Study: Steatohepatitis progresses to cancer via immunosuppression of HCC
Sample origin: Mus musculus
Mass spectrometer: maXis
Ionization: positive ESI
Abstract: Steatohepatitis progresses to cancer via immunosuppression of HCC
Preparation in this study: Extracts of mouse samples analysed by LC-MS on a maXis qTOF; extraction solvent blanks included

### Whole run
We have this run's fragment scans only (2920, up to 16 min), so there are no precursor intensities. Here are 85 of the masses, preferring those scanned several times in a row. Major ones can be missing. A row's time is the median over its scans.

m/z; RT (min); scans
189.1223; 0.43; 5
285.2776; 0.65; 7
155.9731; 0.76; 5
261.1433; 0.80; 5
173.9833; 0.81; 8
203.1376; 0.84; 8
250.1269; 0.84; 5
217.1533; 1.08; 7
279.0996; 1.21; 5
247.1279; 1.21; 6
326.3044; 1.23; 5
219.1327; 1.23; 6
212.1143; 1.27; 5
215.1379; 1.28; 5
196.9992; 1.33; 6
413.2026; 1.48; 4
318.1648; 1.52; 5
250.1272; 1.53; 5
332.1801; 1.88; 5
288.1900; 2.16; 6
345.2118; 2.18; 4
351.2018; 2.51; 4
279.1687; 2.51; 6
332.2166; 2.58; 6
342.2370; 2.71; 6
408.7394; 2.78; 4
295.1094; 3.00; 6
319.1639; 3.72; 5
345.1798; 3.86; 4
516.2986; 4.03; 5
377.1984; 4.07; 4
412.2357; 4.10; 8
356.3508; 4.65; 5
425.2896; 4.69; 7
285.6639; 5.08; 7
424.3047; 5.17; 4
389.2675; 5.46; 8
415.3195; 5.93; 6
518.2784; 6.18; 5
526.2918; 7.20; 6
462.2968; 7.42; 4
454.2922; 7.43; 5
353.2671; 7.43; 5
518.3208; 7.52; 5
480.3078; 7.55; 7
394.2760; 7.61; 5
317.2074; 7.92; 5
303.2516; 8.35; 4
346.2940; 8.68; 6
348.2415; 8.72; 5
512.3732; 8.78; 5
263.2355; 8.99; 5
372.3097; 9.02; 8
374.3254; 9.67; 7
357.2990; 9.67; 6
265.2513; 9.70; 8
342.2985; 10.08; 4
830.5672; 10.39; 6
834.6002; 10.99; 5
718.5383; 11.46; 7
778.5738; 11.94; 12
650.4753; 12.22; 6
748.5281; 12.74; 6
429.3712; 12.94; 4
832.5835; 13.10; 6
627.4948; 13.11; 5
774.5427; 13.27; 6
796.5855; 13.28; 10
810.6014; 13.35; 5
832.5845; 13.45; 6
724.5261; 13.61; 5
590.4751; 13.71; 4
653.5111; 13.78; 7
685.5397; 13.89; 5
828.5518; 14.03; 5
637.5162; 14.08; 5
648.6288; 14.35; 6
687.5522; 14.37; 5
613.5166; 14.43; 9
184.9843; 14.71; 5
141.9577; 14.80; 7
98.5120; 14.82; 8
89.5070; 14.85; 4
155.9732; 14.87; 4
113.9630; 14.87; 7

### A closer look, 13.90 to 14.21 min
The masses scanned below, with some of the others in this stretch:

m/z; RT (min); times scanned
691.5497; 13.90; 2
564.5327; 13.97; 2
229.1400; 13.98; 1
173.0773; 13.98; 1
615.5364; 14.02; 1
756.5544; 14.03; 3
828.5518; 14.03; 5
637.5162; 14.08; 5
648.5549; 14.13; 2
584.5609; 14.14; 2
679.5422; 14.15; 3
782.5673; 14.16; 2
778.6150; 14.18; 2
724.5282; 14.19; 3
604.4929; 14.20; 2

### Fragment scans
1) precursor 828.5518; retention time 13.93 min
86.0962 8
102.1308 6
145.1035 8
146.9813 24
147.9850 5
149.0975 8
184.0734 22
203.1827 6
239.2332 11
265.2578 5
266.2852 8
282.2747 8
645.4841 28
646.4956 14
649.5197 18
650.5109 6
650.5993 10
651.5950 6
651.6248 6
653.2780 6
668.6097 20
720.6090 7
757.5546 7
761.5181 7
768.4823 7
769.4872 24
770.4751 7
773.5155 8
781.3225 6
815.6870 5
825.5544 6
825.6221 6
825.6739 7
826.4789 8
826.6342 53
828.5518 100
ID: Composition C46H80NNaO8P+; not identified further. A better scan would help confirm this.

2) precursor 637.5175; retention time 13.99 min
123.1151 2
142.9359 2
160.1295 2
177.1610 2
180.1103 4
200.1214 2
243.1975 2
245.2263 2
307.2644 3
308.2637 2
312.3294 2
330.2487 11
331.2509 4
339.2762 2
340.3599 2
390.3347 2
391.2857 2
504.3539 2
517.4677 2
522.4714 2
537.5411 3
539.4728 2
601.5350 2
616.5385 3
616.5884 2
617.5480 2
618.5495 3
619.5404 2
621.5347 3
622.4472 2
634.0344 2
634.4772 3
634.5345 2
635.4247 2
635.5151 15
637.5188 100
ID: Ion formula probably C40H70NaO4+. This ion alone may not settle the call.

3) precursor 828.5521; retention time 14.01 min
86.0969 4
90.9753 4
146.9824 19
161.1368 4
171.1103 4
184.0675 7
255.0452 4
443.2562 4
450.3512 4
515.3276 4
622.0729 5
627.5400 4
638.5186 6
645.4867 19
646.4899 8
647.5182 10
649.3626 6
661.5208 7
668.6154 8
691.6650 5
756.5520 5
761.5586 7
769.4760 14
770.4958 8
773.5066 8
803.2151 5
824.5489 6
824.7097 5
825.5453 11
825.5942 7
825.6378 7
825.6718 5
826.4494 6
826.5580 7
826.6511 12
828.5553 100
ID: Composition C46H80NNaO8P+; not identified further. A better scan would help confirm this.

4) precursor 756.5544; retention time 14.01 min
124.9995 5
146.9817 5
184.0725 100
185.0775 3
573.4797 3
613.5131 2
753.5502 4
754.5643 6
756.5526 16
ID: C42H79NO8P+; most likely C42H78NO8P as [M+H]+. No structure assigned. Estimated probability 0.95. Class: Glycerophospholipids.
Peaks:
756.5526 = precursor
184.0725 = C5H15NO4P+
124.9995 = C2H6O4P+

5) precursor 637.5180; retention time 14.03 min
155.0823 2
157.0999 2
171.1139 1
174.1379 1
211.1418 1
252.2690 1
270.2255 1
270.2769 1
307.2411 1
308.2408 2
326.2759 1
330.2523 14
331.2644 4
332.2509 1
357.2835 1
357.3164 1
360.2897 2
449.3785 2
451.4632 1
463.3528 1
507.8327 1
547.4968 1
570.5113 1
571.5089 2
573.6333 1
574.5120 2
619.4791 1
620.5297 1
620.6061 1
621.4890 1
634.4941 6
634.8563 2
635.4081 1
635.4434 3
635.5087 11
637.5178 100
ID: Ion formula probably C40H70NaO4+. This ion alone may not settle the call.

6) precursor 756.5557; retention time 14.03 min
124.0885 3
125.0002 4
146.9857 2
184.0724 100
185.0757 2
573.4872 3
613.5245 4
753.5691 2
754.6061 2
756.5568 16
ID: C42H79NO8P+; most likely C42H78NO8P as [M+H]+. No structure assigned. Estimated probability 0.95.
Peaks:
756.5568 = precursor
184.0724 = C5H15NO4P+

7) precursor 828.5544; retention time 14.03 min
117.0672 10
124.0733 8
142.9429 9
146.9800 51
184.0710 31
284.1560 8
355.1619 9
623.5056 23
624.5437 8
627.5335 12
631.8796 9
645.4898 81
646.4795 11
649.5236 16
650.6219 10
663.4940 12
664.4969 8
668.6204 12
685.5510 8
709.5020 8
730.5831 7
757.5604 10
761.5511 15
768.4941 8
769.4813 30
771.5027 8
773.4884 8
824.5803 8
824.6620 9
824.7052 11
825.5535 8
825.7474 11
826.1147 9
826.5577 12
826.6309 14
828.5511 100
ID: Composition C46H80NNaO8P+; not identified further. A better scan would help confirm this.

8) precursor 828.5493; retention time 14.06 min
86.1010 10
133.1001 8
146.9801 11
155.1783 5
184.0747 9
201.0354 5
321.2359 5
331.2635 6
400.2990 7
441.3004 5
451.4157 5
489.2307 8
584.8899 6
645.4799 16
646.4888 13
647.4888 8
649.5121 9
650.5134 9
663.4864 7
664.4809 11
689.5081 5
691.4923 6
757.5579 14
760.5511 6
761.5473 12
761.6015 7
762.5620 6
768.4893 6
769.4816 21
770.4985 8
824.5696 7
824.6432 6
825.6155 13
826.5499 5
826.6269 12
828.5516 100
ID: Composition C46H80NNaO8P+; not identified further. Estimated probability 0.96. Class: Glycerophospholipids. A better scan would help confirm this.
Peaks:
770.4985 = C43H74NNaO7P+ (loss of C3H6O)
769.4816 = C43H71NaO8P+ (loss of C3H9N)
768.4893 = C43H72NNaO7P+ (loss of C3H8O)
331.2635 = C22H35O2+
321.2359 = C18H34NaO3+
184.0747 = C12H10NO+
155.1783 = C11H23+
146.9801 = C2H5NaO4P+
133.1001 = C10H13+

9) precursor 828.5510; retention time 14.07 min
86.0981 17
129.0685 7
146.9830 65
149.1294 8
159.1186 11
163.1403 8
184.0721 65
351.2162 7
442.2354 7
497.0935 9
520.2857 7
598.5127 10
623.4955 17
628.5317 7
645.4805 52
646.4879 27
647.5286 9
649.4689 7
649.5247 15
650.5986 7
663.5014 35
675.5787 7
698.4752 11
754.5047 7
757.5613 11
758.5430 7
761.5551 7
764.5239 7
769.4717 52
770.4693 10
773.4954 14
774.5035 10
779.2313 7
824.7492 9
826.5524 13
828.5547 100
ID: Ion formula probably C46H80NNaO8P+. Estimated probability 0.58.
Peaks:
828.5547 = precursor
770.4693 = C42H70NNaO8P+ (loss of C4H10)
769.4717 = C43H71NaO8P+ (loss of C3H9N)
754.5047 = C43H74NNaO6P+ (loss of C3H6O2)
675.5787 = C43H80O3P+
146.9830 = C4H4O4P+
129.0685 = C10H9+

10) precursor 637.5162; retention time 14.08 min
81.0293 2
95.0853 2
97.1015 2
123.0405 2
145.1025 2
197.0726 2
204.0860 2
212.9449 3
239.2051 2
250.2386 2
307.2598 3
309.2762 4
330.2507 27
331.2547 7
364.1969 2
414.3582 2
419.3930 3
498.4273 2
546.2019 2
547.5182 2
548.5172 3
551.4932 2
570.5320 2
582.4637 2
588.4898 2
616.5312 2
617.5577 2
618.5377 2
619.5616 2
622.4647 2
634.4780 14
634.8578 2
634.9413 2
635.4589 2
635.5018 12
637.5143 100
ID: Ion formula probably C40H70NaO4+. This ion alone may not settle the call. Estimated probability 0.68.
Peaks:
637.5143 = precursor
123.0405 = C5H8NaO2+
97.1015 = C7H13+
95.0853 = C7H11+
81.0293 = C3H6NaO+

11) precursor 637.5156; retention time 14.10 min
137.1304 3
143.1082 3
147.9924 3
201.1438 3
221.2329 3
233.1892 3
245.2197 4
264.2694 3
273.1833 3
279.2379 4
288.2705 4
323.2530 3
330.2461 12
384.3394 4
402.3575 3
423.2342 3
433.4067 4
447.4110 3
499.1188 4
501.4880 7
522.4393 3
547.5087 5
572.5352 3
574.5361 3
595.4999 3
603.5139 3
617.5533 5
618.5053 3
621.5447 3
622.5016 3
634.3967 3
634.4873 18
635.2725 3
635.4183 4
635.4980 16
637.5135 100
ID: Ion formula probably C40H70NaO4+. This ion alone may not settle the call.

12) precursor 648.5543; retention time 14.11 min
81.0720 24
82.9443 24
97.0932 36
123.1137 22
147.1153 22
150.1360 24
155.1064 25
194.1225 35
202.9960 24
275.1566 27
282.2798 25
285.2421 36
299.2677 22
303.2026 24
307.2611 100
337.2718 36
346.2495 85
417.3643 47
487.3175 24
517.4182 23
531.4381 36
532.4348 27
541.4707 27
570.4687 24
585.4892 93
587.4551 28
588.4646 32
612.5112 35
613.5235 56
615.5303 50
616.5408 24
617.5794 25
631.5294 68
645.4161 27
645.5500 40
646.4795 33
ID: Ion formula probably C40H74NO5+.

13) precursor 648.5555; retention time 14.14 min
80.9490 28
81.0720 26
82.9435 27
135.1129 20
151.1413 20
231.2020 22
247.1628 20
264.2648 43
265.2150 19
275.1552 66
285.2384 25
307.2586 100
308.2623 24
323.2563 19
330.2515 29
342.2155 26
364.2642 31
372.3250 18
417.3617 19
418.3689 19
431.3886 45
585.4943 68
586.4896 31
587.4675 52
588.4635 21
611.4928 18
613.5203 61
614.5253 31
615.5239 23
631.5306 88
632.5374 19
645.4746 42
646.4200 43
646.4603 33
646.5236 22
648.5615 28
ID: Ion formula probably C40H74NO5+.

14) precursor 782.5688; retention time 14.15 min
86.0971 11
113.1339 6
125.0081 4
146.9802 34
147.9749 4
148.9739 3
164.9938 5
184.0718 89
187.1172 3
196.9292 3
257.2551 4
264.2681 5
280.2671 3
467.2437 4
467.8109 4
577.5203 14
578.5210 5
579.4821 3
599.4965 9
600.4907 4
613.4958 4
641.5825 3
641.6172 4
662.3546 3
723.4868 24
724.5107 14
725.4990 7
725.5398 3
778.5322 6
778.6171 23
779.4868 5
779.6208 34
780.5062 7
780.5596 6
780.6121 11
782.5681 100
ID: A weak lead: PC 36:4, C44H80NO8P, [M+H]+. Estimated probability 0.69.
Peaks:
782.5681 = precursor
723.4868 = C41H72O8P+ (loss of C3H9N)
577.5203 = C37H69O4+
264.2681 = C18H34N+
184.0718 = C5H15NO4P+
164.9938 = C4H6O5P+
86.0971 = C5H12N+

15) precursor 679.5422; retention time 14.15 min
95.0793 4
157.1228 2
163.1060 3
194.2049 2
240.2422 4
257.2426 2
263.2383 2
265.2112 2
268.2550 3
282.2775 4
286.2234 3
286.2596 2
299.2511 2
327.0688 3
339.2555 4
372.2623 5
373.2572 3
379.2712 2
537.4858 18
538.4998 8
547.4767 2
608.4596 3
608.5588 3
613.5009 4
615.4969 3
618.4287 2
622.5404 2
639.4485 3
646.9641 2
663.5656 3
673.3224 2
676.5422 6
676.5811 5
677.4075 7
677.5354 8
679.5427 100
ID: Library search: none. No formula scored well. Small ions: 163.1060 C6H15N2O3+, 157.1228 C9H17O2+.

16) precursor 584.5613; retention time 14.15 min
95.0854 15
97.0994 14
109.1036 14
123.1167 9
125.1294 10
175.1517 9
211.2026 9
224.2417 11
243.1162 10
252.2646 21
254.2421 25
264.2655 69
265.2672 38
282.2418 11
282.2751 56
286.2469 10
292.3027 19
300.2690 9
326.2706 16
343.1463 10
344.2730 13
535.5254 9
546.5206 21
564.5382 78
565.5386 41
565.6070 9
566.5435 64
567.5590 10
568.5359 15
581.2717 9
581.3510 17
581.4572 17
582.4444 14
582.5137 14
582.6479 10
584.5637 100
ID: Composition C36H74NO4+; not identified further.

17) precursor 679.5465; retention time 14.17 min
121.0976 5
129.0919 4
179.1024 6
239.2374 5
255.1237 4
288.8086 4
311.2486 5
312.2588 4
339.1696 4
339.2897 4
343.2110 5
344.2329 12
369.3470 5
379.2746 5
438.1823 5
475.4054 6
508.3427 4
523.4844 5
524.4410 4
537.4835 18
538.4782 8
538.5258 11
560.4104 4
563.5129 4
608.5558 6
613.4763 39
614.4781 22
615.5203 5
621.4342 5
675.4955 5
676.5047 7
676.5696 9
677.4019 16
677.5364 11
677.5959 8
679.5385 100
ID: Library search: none. No formula scored well. Precursor loses C2H8NO4P to 538.5258. Small ions: 129.0919 C7H13O2+.

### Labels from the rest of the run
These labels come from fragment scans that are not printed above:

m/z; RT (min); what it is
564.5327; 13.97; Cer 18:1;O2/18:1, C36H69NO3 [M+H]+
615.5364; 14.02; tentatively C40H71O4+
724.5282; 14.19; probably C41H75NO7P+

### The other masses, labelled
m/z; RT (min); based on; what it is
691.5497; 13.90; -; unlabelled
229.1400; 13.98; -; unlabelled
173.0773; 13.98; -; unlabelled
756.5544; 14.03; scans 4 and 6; probably C42H78NO8P [M+H]+
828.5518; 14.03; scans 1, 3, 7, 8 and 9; probably C46H80NNaO8P+
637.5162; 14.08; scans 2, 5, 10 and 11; tentatively C40H70NaO4+
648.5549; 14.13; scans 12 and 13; tentatively C40H74NO5+
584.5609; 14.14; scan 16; probably C36H74NO4+
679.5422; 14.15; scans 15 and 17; unlabelled
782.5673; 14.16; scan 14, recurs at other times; tentatively PC 36:4, C44H80NO8P [M+H]+ (perhaps background, or a peak's tail)
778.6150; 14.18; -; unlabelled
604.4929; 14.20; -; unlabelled